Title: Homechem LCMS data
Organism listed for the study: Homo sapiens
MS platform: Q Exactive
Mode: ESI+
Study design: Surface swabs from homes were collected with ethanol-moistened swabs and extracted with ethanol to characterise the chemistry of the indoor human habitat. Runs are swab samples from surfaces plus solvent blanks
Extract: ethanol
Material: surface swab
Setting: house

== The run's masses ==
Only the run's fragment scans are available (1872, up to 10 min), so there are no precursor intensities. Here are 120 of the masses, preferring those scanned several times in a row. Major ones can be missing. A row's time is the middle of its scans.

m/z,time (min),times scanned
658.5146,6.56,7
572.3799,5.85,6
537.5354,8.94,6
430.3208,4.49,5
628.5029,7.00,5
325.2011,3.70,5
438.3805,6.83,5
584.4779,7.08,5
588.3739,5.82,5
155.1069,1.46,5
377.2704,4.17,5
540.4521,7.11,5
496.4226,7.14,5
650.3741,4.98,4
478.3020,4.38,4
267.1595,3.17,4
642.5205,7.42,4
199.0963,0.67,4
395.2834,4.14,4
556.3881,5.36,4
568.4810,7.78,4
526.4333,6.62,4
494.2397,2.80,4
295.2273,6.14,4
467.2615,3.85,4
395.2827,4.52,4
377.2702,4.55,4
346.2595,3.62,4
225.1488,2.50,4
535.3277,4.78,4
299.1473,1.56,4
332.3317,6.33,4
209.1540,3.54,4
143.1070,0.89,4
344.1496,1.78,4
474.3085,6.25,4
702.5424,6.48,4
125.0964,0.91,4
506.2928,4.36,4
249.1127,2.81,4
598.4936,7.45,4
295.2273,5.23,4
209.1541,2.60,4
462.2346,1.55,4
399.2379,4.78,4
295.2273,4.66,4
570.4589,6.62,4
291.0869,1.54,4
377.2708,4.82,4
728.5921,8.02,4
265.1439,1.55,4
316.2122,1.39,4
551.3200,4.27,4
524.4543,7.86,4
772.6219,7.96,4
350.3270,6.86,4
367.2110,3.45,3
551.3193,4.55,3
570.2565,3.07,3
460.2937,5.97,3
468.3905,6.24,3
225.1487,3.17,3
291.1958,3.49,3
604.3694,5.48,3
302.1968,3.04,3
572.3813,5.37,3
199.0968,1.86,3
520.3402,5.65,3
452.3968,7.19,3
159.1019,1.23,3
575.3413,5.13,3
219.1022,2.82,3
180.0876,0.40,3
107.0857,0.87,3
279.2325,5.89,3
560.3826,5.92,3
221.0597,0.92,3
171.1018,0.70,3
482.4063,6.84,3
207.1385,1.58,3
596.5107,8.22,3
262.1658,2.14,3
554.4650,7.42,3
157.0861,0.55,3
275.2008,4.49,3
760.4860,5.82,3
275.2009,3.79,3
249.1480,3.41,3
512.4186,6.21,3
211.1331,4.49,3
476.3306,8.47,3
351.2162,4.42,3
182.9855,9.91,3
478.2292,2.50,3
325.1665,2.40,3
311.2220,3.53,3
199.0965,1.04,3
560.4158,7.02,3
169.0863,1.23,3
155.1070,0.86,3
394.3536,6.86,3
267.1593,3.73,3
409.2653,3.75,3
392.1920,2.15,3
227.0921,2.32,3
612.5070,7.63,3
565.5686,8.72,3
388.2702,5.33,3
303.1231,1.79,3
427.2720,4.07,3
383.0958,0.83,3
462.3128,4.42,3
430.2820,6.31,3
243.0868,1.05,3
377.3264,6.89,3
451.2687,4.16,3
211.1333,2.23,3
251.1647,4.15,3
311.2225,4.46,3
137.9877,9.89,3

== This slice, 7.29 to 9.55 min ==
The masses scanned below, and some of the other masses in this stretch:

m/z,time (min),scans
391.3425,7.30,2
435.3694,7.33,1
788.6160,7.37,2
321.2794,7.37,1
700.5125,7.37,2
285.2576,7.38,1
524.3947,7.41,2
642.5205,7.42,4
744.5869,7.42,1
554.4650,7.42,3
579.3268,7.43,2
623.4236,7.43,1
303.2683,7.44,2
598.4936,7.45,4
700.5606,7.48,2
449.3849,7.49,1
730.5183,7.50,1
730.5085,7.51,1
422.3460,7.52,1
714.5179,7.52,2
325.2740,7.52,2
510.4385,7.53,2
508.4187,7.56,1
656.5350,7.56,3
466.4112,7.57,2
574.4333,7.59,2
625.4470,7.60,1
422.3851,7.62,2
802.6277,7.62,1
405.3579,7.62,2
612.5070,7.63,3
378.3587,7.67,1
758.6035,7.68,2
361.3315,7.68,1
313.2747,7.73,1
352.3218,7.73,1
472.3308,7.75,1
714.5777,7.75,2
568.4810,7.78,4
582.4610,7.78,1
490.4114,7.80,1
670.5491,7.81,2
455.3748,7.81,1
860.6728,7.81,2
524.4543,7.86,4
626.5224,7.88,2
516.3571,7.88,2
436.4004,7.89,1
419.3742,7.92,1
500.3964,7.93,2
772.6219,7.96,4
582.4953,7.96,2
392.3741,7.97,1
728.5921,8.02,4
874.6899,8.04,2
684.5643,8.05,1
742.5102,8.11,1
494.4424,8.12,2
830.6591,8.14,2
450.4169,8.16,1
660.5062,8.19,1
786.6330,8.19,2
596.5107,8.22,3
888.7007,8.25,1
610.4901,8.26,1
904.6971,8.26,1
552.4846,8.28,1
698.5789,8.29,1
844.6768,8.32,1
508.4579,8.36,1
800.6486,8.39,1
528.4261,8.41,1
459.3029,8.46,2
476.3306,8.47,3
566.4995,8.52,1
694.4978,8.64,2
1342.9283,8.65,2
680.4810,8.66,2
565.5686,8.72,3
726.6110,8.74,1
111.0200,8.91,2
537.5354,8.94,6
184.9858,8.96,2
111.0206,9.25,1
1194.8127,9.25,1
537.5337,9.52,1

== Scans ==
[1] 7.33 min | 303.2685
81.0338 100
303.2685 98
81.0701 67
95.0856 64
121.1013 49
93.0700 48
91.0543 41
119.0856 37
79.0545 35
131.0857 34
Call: The ion is C21H35O+. (p = 1.00).
Annotated peaks:
303.2685 C21H35O+ (precursor)
131.0857 C10H11+
119.0856 C9H11+
95.0856 C7H11+
93.0700 C7H9+
91.0543 C7H7+
81.0701 C6H9+
81.0338 C5H5O+
79.0545 C6H7+
Candidates for C21H34O [M+H]+, with the chance of each:
2-[(8Z,11Z)-heptadeca-8,11-dienyl]furan, CCCCCC=CCC=CCCCCCCCc1ccco1 0.11
none of these 0.89

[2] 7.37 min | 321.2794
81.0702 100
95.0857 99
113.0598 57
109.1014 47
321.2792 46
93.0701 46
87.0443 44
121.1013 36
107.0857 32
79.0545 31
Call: The ion is C21H37O2+. (p = 1.00).
Annotated peaks:
321.2792 C21H37O2+ (precursor)
113.0598 C6H9O2+
109.1014 C8H13+
107.0857 C8H11+
95.0857 C7H11+
93.0701 C7H9+
87.0443 C4H7O2+
81.0702 C6H9+
79.0545 C6H7+

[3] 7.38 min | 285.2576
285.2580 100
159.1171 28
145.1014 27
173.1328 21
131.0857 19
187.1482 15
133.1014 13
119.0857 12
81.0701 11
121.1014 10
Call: The ion is C21H33+. (p = 1.00).
Annotated peaks:
285.2580 C21H33+ (precursor)
187.1482 C14H19+ loss of C7H14
173.1328 C13H17+
159.1171 C12H15+
145.1014 C11H13+
133.1014 C10H13+
131.0857 C10H11+
119.0857 C9H11+
81.0701 C6H9+

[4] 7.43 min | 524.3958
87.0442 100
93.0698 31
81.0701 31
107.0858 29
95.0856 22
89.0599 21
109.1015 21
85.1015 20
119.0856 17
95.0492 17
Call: Ion formula probably C30H54NO6+. (p = 0.87).
Annotated peaks:
119.0856 C9H11+
109.1015 C8H13+
107.0858 C8H11+
95.0856 C7H11+
95.0492 C6H7O+
93.0698 C7H9+
87.0442 C4H7O2+
85.1015 C6H13+
81.0701 C6H9+

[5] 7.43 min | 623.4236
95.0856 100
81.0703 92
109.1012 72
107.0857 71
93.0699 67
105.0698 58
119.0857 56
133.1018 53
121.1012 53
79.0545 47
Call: Fragments with one fitting formula: 133.1018 C10H13+, 119.0857 C9H11+, 109.1012 C8H13+, 107.0857 C8H11+, 105.0698 C8H9+, 95.0856 C7H11+, 93.0699 C7H9+, 81.0703 C6H9+, 79.0545 C6H7+. No formula scored well. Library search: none.

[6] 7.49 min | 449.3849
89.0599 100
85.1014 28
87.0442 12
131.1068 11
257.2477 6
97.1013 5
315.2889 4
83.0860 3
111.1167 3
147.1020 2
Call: C25H53O6+; most likely C25H52O6 as [M+H]+. No structure assigned. (p = 0.91).
Annotated peaks:
315.2889 C19H39O3+
257.2477 C16H33O2+
131.1068 C7H15O2+
97.1013 C7H13+
87.0442 C4H7O2+
85.1014 C6H13+

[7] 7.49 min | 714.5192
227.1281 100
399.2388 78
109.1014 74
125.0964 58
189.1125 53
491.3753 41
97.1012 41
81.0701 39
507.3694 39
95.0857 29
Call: Ion formula probably C39H72NO10+.
Annotated peaks:
507.3694 C30H51O6+
491.3753 C30H51O5+
399.2388 C21H35O7+
227.1281 C12H19O4+
189.1125 C9H17O4+
109.1014 C8H13+
97.1012 C7H13+
95.0857 C7H11+
81.0701 C6H9+

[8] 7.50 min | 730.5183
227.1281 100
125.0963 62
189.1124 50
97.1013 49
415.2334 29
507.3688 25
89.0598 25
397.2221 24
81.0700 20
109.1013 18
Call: Fragments with one fitting formula: 109.1013 C8H13+, 97.1013 C7H13+, 89.0598 C4H9O2+, 81.0700 C6H9+. No formula scored well. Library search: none.

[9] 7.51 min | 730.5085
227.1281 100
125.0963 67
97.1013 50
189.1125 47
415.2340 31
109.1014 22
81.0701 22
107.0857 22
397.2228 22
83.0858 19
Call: Ion formula probably C39H72NO11+.
Annotated peaks:
415.2340 C21H35O8+
397.2228 C21H33O7+
227.1281 C12H19O4+
189.1125 C9H17O4+
109.1014 C8H13+
107.0857 C8H11+
97.1013 C7H13+
83.0858 C6H11+
81.0701 C6H9+

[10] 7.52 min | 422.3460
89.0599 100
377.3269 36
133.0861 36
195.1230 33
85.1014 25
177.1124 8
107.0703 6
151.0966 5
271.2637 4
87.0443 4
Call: C22H48NO6+; most likely C22H44O6 as [M+NH4]+. No structure assigned. (p = 0.93). Class: Carboxylic acids and derivatives.
Annotated peaks:
377.3269 C21H45O5+ loss of CH3NO
271.2637 C17H35O2+
195.1230 C8H19O5+
151.0966 C6H15O4+
107.0703 C4H11O3+
87.0443 C4H7O2+
85.1014 C6H13+
Candidates for C22H44O6 [M+NH4]+, with the chance of each:
CCCCCCCCCCCCCOCCOCCOCCOCCOC=O (in silico) 0.12
none of these 0.88

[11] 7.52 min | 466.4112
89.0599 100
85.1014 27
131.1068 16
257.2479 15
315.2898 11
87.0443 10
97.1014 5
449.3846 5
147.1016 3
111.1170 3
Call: Comes out with scan 6, and together they fit one molecule, C25H52O6, as [M+H]+ there and [M+NH4]+ here. The ion is then C25H56NO6+.
Annotated peaks:
449.3846 C25H53O6+ loss of NH3
131.1068 C7H15O2+
97.1014 C7H13+
87.0443 C4H7O2+
85.1014 C6H13+
Candidates for C25H52O6 [M+NH4]+, with the chance of each:
CCCCCCCCCCCCOCCOCCOCC(C)OCC(C)OCC(C)O (in silico) 0.11
CCCCCCCCCCCCOCC(C)OCC(C)OCC(C)OCCOCCO 0.06
none of these 0.83

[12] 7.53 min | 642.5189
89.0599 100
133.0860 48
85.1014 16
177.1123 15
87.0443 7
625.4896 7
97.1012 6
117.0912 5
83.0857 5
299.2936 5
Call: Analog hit: Polidocanol | CCCCCCCCCCCCOCCOCCOCCOCCOCCOCCOCCOCCOCCO | [M+NH4]+ | delta +42.0470 | +C3H6. (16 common, 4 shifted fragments) That gives C33H68O10 ([M+NH4]+). The link is tentative.
Annotated peaks:
625.4896 C33H69O10+ loss of NH3
299.2936 C19H39O2+
177.1123 C8H17O4+
133.0860 C6H13O3+
117.0912 C6H13O2+
97.1012 C7H13+
89.0599 C4H9O2+
87.0443 C4H7O2+
85.1014 C6H13+
83.0857 C6H11+

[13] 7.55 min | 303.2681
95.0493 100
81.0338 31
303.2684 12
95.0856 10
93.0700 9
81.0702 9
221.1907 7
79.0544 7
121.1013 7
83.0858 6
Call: The ion is C21H35O+. (p = 1.00).
Annotated peaks:
303.2684 C21H35O+ (precursor)
221.1907 C15H25O+ loss of C6H10
95.0856 C7H11+
95.0493 C6H7O+
93.0700 C7H9+
83.0858 C6H11+
81.0702 C6H9+
81.0338 C5H5O+
79.0544 C6H7+

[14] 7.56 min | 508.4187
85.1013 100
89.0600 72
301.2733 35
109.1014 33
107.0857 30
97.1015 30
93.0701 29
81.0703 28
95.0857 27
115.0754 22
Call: Fragments with one fitting formula: 115.0754 C6H11O2+, 109.1014 C8H13+, 107.0857 C8H11+, 97.1015 C7H13+, 95.0857 C7H11+, 93.0701 C7H9+, 89.0600 C4H9O2+, 85.1013 C6H13+, 81.0703 C6H9+. No formula scored well. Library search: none.

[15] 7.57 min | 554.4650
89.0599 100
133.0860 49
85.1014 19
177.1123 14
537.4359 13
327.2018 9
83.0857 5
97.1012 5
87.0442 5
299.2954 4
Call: Level 3: related to the [M+NH4]+ ion of Polidocanol, CCCCCCCCCCCCOCCOCCOCCOCCOCCOCCOCCOCCOCCO, with -CH2O2 (-46.0055 Da). 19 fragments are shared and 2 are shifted. That gives C29H60O8 ([M+NH4]+). The scaffold is a hypothesis.
Annotated peaks:
537.4359 C29H61O8+ loss of NH3
327.2018 C14H31O8+
97.1012 C7H13+
87.0442 C4H7O2+
85.1014 C6H13+
83.0857 C6H11+

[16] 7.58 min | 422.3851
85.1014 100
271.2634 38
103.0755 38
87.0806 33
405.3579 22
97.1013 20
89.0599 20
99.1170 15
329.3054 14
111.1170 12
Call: C23H52NO5+; most likely C23H48O5 as [M+NH4]+. No structure assigned. (p = 0.95). Class: Organooxygen compounds.
Annotated peaks:
405.3579 C23H49O5+ loss of NH3
329.3054 C20H41O3+
111.1170 C8H15+
103.0755 C5H11O2+
99.1170 C7H15+
97.1013 C7H13+
87.0806 C5H11O+
85.1014 C6H13+
Candidates for C23H48O5 [M+NH4]+, with the chance of each:
CCCCCCCCCCCCOCCOCC(C)OCC(C)OCC(C)O (in silico) 0.17
none of these 0.83

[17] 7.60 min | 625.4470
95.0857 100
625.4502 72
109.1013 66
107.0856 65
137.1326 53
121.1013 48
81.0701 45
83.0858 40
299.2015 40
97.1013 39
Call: Ion formula probably C39H61O6+. (p = 0.77).
Annotated peaks:
625.4502 C39H61O6+ (precursor)
299.2015 C20H27O2+
137.1326 C10H17+
109.1013 C8H13+
107.0856 C8H11+
97.1013 C7H13+
95.0857 C7H11+
83.0858 C6H11+
81.0701 C6H9+

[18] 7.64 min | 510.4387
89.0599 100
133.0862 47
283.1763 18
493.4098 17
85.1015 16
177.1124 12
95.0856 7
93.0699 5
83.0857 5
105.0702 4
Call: C27H60NO7+; most likely C27H56O7 as [M+NH4]+. No structure assigned. (p = 0.95). Class: Organooxygen compounds.
Annotated peaks:
493.4098 C27H57O7+ loss of NH3
283.1763 C12H27O7+
105.0702 C8H9+
95.0856 C7H11+
93.0699 C7H9+
85.1015 C6H13+
83.0857 C6H11+
Candidates for C27H56O7 [M+NH4]+, with the chance of each:
CCCCCCCCCCCCCCCOCCOCCOCCOCCOCCOCCO 0.50
none of these 0.50

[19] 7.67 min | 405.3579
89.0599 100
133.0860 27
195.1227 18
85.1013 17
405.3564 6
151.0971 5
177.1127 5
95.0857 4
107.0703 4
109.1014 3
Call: Appears at about the same time as scan 16, and together they fit one molecule, C23H48O5, as [M+NH4]+ there and [M+H]+ here. That would make the ion C23H49O5+.
Annotated peaks:
405.3564 C23H49O5+ (precursor)
195.1227 C8H19O5+
151.0971 C6H15O4+
85.1013 C6H13+

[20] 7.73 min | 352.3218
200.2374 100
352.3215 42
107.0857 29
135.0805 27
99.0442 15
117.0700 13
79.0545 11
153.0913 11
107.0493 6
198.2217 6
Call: Ion formula probably C22H42NO2+. (p = 0.79).
Annotated peaks:
352.3215 C22H42NO2+ (precursor)
200.2374 C13H30N+
198.2217 C13H28N+
153.0913 C9H13O2+
117.0700 C9H9+
107.0857 C8H11+
107.0493 C7H7O+
99.0442 C5H7O2+
79.0545 C6H7+

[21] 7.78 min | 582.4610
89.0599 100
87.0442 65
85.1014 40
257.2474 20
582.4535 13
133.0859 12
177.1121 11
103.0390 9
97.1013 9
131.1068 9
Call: C30H64NO9+; most likely C30H60O9 as [M+NH4]+. No structure assigned. (p = 0.93).
Annotated peaks:
582.4535 C30H64NO9+ (precursor)
257.2474 C16H33O2+
177.1121 C8H17O4+
133.0859 C6H13O3+
131.1068 C7H15O2+
103.0390 C4H7O3+
97.1013 C7H13+
89.0599 C4H9O2+
87.0442 C4H7O2+
85.1014 C6H13+
Candidates, with the chance of each:
C=COCCOCCOCCOCCOCCOCCOCCOCCOCCCCCCCCCCCC as [M+NH4]+ 0.11
CCCCCCCCCCCCOCCOCCOCCOCCOCCOCCOCCOCCOCCN as [M+H]+ 0.08
CCCCCCCCCCCCOCCOCCOCCOCCOCCOCCOCC1COC(C)(C)O1 as [M+NH4]+ (in silico) 0.03
none of these 0.78

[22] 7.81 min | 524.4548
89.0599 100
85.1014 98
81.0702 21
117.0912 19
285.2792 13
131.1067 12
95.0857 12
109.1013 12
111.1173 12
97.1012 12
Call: C28H62NO7+; most likely C28H58O7 as [M+NH4]+. No structure assigned. (p = 0.93). Class: Organooxygen compounds.
Annotated peaks:
285.2792 C18H37O2+
131.1067 C7H15O2+
117.0912 C6H13O2+
111.1173 C8H15+
109.1013 C8H13+
97.1012 C7H13+
95.0857 C7H11+
85.1014 C6H13+
81.0702 C6H9+

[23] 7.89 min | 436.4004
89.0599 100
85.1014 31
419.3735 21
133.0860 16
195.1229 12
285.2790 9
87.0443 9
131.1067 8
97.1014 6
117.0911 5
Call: C24H54NO5+; most likely C24H50O5 as [M+NH4]+. No structure assigned. (p = 0.96). Class: Organooxygen compounds.
Annotated peaks:
419.3735 C24H51O5+ loss of NH3
195.1229 C8H19O5+
131.1067 C7H15O2+
117.0911 C6H13O2+
97.1014 C7H13+
87.0443 C4H7O2+
85.1014 C6H13+
Candidates for C24H50O5 [M+NH4]+, with the chance of each:
2-[2-[2-(2-hexadecoxyethoxy)ethoxy]ethoxy]ethanol, CCCCCCCCCCCCCCCCOCCOCCOCCOCCO 0.43
CCCCCCCCCCCCOCC(C)OCC(C)OCC(C)OCC(C)O 0.08
CCCCCCCCCCCCCCCOCC(C)OCCOCCOCCO (in silico) 0.03
none of these 0.46

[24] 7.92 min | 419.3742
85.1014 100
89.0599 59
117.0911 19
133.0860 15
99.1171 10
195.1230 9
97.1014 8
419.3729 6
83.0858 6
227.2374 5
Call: Elutes with scan 23, and the two masses fit one molecule, C24H50O5, as [M+NH4]+ there and [M+H]+ here. Tentatively CCCCCCCCCCCCOCC(C)OCC(C)OCC(C)OCC(C)O or a related isomer (C24H50O5, [M+H]+). (p = 0.52). Class: Organooxygen compounds.
Annotated peaks:
419.3729 C24H51O5+ (precursor)
227.2374 C15H31O+
195.1230 C8H19O5+
117.0911 C6H13O2+
99.1171 C7H15+
97.1014 C7H13+
85.1014 C6H13+
83.0858 C6H11+

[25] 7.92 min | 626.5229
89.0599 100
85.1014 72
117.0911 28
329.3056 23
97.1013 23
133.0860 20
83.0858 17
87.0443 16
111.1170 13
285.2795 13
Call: C33H72NO9+; most likely C33H68O9 as [M+NH4]+. No structure assigned. (p = 0.99). Class: Organooxygen compounds.
Annotated peaks:
329.3056 C20H41O3+
285.2795 C18H37O2+
117.0911 C6H13O2+
111.1170 C8H15+
97.1013 C7H13+
87.0443 C4H7O2+
85.1014 C6H13+
83.0858 C6H11+

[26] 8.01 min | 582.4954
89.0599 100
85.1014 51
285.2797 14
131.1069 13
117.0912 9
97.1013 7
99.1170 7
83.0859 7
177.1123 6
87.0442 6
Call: C31H68NO8+; most likely C31H64O8 as [M+NH4]+. No structure assigned. (p = 0.93). Class: Organooxygen compounds.
Annotated peaks:
285.2797 C18H37O2+
131.1069 C7H15O2+
117.0912 C6H13O2+
99.1170 C7H15+
97.1013 C7H13+
87.0442 C4H7O2+
85.1014 C6H13+
83.0859 C6H11+

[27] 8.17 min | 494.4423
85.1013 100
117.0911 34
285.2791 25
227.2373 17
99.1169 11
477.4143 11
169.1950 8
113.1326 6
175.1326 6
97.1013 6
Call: C27H60NO6+; most likely C27H56O6 as [M+NH4]+. No structure assigned. (p = 0.98). Class: Organooxygen compounds.
Annotated peaks:
477.4143 C27H57O6+ loss of NH3
227.2373 C15H31O+
175.1326 C9H19O3+
169.1950 C12H25+
117.0911 C6H13O2+
113.1326 C8H17+
99.1169 C7H15+
97.1013 C7H13+
85.1013 C6H13+
Candidates for C27H56O6 [M+NH4]+, with the chance of each:
CCCCCCCCCCCCOCC(C)OCC(C)OCC(C)OCC(C)OCC(C)O (in silico) 0.20
CCCCCCCCCCCCOC(C)COC(C)COC(C)COC(C)COC(C)CO 0.07
none of these 0.73

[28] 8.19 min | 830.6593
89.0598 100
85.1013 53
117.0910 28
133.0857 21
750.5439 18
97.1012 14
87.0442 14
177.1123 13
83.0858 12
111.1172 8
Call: C43H92NO13+; most likely C43H88O13 as [M+NH4]+. No structure assigned. (p = 0.93). Class: Organooxygen compounds.
Annotated peaks:
177.1123 C8H17O4+
133.0857 C6H13O3+
117.0910 C6H13O2+
111.1172 C8H15+
97.1012 C7H13+
89.0598 C4H9O2+
87.0442 C4H7O2+
85.1013 C6H13+
83.0858 C6H11+

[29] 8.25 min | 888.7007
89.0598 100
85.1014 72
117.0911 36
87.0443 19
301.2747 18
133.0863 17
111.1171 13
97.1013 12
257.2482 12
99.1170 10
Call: C46H98NO14+; most likely C46H94O14 as [M+NH4]+. No structure assigned. (p = 0.78).
Annotated peaks:
301.2747 C18H37O3+
257.2482 C16H33O2+
133.0863 C6H13O3+
117.0911 C6H13O2+
111.1171 C8H15+
99.1170 C7H15+
97.1013 C7H13+
89.0598 C4H9O2+
87.0443 C4H7O2+
85.1014 C6H13+

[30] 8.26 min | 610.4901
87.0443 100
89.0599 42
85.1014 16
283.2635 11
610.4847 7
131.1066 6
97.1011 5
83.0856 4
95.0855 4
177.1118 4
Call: Tentatively CCCCCCCCCCCCCCCCCC(=O)OCCOCCOCCOCCOCCOCCOCCO or a related isomer (C32H64O9, [M+NH4]+). A better scan would help confirm this. (p = 0.62).
Annotated peaks:
610.4847 C32H68NO9+ (precursor)
283.2635 C18H35O2+
131.1066 C7H15O2+
97.1011 C7H13+
87.0443 C4H7O2+
85.1014 C6H13+

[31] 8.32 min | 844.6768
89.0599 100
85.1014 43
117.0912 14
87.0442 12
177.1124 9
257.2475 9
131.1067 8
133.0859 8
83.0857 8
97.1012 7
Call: C44H94NO13+; most likely C44H90O13 as [M+NH4]+. No structure assigned. (p = 0.95). Class: Organooxygen compounds.
Annotated peaks:
257.2475 C16H33O2+
131.1067 C7H15O2+
117.0912 C6H13O2+
97.1012 C7H13+
87.0442 C4H7O2+
85.1014 C6H13+
83.0857 C6H11+
Candidates for C44H90O13 [M+NH4]+, with the chance of each:
CCCCCCCCCCCCCCOCC(C)OCC(C)OCC(C)OCC(C)OCC(C)OCC(C)OCCOCCOCCOCCOCCOCCO 0.11
none of these 0.89

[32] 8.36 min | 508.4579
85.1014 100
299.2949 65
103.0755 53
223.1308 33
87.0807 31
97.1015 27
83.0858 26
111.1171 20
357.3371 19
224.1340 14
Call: C28H62NO6+; most likely C28H58O6 as [M+NH4]+. No structure assigned. (p = 0.93). Class: Organooxygen compounds.
Annotated peaks:
111.1171 C8H15+
103.0755 C5H11O2+
97.1015 C7H13+
87.0807 C5H11O+
85.1014 C6H13+
83.0858 C6H11+

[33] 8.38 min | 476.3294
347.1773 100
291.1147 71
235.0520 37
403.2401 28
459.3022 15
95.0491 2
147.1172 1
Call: [M+NH4]+ of C28H43O3P; best candidate, uncertain: bis(2,4-ditert-butylphenyl) hydrogen phosphite, CC(C)(C)c1ccc(OP(O)Oc2ccc(C(C)(C)C)cc2C(C)(C)C)c(C(C)(C)C)c1. (p = 0.57). Class: Benzene and substituted derivatives.
Annotated peaks:
459.3022 C28H44O3P+ loss of NH3
403.2401 C24H36O3P+ loss of C4H11N
347.1773 C20H28O3P+
291.1147 C16H20O3P+
235.0520 C12H12O3P+
Candidates for C28H43O3P [M+NH4]+, with the chance of each:
bis(2,4-ditert-butylphenyl) hydrogen phosphite, CC(C)(C)c1ccc(OP(O)Oc2ccc(C(C)(C)C)cc2C(C)(C)C)c(C(C)(C)C)c1 0.57
none of these 0.43

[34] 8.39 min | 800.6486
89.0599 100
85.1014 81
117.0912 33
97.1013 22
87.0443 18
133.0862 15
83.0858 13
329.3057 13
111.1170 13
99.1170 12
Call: C42H90NO12+; most likely C42H86O12 as [M+NH4]+. No structure assigned. (p = 0.94).
Annotated peaks:
329.3057 C20H41O3+
117.0912 C6H13O2+
111.1170 C8H15+
99.1170 C7H15+
97.1013 C7H13+
87.0443 C4H7O2+
85.1014 C6H13+
83.0858 C6H11+
Candidates for C42H86O12 [M+NH4]+, with the chance of each:
CCCCCCCCCCCCCCOCC(C)OCC(C)OCC(C)OCC(C)OCC(C)OCC(C)OCCOCCOCCOCCOCCO 0.25
none of these 0.75

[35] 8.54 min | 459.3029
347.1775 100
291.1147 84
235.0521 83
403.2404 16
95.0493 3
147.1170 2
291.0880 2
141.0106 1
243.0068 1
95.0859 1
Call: Appears at about the same time as scan 33, and the two masses fit one molecule, C28H43O3P, as [M+NH4]+ there and [M+H]+ here. That would make the ion C28H44O3P+.
Annotated peaks:
403.2404 C24H36O3P+ loss of C4H8
347.1775 C20H28O3P+
291.1147 C16H20O3P+
235.0521 C12H12O3P+
Candidates for C28H43O3P [M+H]+, with the chance of each:
bis(2,4-ditert-butylphenyl) hydrogen phosphite, CC(C)(C)c1ccc(OP(O)Oc2ccc(C(C)(C)C)cc2C(C)(C)C)c(C(C)(C)C)c1 0.49
bis(3,5-ditert-butylphenyl) hydrogen phosphite, CC(C)(C)c1cc(OP(O)Oc2cc(C(C)(C)C)cc(C(C)(C)C)c2)cc(C(C)(C)C)c1 0.03
bis(3,4-ditert-butylphenyl) hydrogen phosphite, CC(C)(C)c1ccc(OP(O)Oc2ccc(C(C)(C)C)c(C(C)(C)C)c2)cc1C(C)(C)C 0.03
none of these 0.45

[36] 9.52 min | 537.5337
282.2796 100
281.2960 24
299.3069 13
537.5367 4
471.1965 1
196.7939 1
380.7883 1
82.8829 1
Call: [M+H]+ of C34H68N2O2; probably N-[2-(hexadecanoylamino)ethyl]hexadecanamide, CCCCCCCCCCCCCCCC(=O)NCCNC(=O)CCCCCCCCCCCCCCC or a near isomer. (p = 0.73). Class: Fatty Acyls.
Annotated peaks:
537.5367 C34H69N2O2+ (precursor)
299.3069 C18H39N2O+
282.2796 C18H36NO+
281.2960 C18H37N2+

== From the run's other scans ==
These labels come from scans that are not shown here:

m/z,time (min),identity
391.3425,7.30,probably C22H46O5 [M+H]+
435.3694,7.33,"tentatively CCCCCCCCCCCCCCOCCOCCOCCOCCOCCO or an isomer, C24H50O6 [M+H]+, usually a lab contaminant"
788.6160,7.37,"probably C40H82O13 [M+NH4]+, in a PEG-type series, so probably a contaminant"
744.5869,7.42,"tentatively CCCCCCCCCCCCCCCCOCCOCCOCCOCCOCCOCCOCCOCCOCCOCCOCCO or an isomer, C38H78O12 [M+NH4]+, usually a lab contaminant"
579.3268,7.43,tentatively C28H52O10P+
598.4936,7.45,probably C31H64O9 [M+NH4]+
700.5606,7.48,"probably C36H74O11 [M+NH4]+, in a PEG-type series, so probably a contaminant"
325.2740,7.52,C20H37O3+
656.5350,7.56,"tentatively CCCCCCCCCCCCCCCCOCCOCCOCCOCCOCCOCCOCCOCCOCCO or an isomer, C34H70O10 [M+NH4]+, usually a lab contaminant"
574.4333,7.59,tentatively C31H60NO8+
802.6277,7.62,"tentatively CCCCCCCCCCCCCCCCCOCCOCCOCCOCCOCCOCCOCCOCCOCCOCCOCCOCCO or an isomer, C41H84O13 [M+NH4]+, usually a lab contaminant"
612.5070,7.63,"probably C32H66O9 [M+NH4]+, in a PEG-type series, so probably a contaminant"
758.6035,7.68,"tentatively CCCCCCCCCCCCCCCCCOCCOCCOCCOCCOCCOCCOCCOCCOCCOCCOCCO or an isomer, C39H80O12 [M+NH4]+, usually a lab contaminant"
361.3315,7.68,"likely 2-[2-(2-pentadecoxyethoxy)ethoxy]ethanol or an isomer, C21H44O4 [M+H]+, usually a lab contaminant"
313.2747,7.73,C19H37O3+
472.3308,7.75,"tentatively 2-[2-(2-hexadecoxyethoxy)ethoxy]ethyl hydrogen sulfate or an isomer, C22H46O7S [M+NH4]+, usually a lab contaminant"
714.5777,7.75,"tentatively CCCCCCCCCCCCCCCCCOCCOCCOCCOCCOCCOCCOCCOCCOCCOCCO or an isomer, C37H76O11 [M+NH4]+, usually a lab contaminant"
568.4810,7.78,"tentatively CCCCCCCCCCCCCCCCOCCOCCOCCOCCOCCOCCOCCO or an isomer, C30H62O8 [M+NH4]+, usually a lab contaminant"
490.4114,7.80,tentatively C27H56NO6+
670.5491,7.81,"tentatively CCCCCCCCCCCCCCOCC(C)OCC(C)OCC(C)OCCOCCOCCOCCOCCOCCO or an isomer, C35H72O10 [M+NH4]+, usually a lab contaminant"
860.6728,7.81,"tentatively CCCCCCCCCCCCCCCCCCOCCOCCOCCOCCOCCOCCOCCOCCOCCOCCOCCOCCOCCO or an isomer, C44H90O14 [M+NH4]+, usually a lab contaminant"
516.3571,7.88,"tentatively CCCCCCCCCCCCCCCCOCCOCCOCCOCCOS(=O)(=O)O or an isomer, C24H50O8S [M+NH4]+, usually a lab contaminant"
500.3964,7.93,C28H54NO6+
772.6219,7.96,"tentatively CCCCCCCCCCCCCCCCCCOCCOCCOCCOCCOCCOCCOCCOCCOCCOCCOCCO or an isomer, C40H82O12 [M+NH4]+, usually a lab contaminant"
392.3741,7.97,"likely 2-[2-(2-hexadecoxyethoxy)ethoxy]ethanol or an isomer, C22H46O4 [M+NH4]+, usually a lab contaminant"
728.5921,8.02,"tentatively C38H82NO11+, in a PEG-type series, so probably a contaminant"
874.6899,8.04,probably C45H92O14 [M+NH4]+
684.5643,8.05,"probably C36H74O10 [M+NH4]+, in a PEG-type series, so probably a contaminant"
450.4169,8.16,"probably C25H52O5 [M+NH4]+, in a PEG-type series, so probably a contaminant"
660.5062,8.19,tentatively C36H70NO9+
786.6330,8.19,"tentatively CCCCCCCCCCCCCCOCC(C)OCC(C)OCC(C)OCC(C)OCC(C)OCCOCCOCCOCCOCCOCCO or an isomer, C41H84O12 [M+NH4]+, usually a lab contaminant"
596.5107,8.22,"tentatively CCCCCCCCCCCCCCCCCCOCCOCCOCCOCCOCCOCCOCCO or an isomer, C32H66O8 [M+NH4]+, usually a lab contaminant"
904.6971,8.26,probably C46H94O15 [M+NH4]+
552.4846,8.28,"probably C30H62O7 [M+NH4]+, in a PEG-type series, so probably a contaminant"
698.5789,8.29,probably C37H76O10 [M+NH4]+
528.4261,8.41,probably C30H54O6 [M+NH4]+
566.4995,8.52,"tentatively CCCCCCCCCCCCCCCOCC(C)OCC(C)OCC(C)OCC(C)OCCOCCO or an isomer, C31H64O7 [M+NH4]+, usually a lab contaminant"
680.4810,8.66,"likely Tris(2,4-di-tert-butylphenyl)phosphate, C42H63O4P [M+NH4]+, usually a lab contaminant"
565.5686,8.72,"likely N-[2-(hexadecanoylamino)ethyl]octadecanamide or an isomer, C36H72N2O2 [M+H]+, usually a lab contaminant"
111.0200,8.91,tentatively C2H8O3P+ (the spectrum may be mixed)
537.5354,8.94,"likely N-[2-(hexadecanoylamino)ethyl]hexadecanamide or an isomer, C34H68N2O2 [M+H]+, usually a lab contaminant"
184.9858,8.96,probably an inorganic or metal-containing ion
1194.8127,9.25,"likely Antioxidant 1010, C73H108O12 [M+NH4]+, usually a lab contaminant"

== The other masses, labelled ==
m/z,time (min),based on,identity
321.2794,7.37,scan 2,C21H37O2+
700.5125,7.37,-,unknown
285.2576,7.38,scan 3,C21H33+
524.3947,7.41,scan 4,tentatively C30H54NO6+
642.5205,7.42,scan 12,probably C33H68O10 [M+NH4]+
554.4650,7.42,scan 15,"probably C29H60O8 [M+NH4]+, in a PEG-type series, so probably a contaminant"
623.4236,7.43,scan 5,unknown
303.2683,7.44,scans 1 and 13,C21H35O+
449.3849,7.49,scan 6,probably C25H52O6 [M+H]+
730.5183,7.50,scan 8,unknown
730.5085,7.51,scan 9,tentatively C39H72NO11+
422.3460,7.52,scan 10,probably C22H44O6 [M+NH4]+
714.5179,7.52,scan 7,tentatively C39H72NO10+
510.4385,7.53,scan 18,"probably C27H56O7 [M+NH4]+, in a PEG-type series, so probably a contaminant"
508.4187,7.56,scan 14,unknown
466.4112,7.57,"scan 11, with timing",probably [M+NH4]+ of the molecule that gives 449.3849 (C25H52O6)
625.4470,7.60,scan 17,tentatively C39H61O6+
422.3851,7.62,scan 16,"probably C23H48O5 [M+NH4]+, in a PEG-type series, so probably a contaminant"
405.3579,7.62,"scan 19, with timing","probably [M+H]+ of the molecule that gives 422.3851 (C23H48O5), in a PEG-type series, so probably a contaminant"
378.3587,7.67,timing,"probably [M+NH4]+ of the molecule that gives 361.3315 (likely 2-[2-(2-pentadecoxyethoxy)ethoxy]ethanol or an isomer), usually a lab contaminant"
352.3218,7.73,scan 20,tentatively C22H42NO2+
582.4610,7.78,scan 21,probably C30H60O9 [M+NH4]+
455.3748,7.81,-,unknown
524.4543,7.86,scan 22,"probably C28H58O7 [M+NH4]+, in a PEG-type series, so probably a contaminant"
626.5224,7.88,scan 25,"probably C33H68O9 [M+NH4]+, in a PEG-type series, so probably a contaminant"
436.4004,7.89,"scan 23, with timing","probably [M+NH4]+ of the molecule that gives 419.3742 (tentatively CCCCCCCCCCCCOCC(C)OCC(C)OCC(C)OCC(C)O or an isomer), usually a lab contaminant"
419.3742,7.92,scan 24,"tentatively CCCCCCCCCCCCOCC(C)OCC(C)OCC(C)OCC(C)O or an isomer, C24H50O5 [M+H]+, usually a lab contaminant"
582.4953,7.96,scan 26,"probably C31H64O8 [M+NH4]+, in a PEG-type series, so probably a contaminant"
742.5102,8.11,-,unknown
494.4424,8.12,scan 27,"probably C27H56O6 [M+NH4]+, in a PEG-type series, so probably a contaminant"
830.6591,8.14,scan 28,probably C43H88O13 [M+NH4]+
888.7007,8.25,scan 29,probably C46H94O14 [M+NH4]+
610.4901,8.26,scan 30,"tentatively CCCCCCCCCCCCCCCCCC(=O)OCCOCCOCCOCCOCCOCCOCCO or an isomer, C32H64O9 [M+NH4]+, usually a lab contaminant"
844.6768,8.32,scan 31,probably C44H90O13 [M+NH4]+
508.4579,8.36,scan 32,"probably C28H58O6 [M+NH4]+, in a PEG-type series, so probably a contaminant"
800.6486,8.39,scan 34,probably C42H86O12 [M+NH4]+
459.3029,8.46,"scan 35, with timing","probably [M+H]+ of the molecule that gives 476.3306 (C28H43O3P), usually a lab contaminant"
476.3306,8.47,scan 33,"tentatively bis(2,4-ditert-butylphenyl) hydrogen phosphite, C28H43O3P [M+NH4]+, usually a lab contaminant"
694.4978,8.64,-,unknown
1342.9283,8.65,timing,"probably [2M+NH4]+ of the molecule that gives 680.4810 (likely Tris(2,4-di-tert-butylphenyl)phosphate), usually a lab contaminant"
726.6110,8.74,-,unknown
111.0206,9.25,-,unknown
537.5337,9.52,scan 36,"likely N-[2-(hexadecanoylamino)ethyl]hexadecanamide or an isomer, C34H68N2O2 [M+H]+, usually a lab contaminant"

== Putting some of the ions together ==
- At 7.49 min, 2 masses probably come from one molecule, C25H52O6: 449.3849 [M+H]+ and 466.4112 [M+NH4]+.
- At 7.62 min, 2 masses probably come from one molecule, C23H48O5, in a PEG-type series, so probably a contaminant: 422.3851 [M+NH4]+ and 405.3579 [M+H]+.
- At 7.68 min, 2 masses probably come from one molecule, likely 2-[2-(2-pentadecoxyethoxy)ethoxy]ethanol or an isomer (C21H44O4), usually a lab contaminant: 361.3315 [M+H]+ and 378.3587 [M+NH4]+.
- At 7.92 min, 2 masses probably come from one molecule, tentatively CCCCCCCCCCCCOCC(C)OCC(C)OCC(C)OCC(C)O or an isomer (C24H50O5), usually a lab contaminant: 419.3742 [M+H]+ and 436.4004 [M+NH4]+.
- At 8.47 min, 2 masses probably come from one molecule, tentatively bis(2,4-ditert-butylphenyl) hydrogen phosphite (C28H43O3P), usually a lab contaminant: 476.3306 [M+NH4]+ and 459.3029 [M+H]+.
- At 8.66 min, 2 masses probably come from one molecule, likely Tris(2,4-di-tert-butylphenyl)phosphate (C42H63O4P), usually a lab contaminant: 680.4810 [M+NH4]+ and 1342.9283 [2M+NH4]+.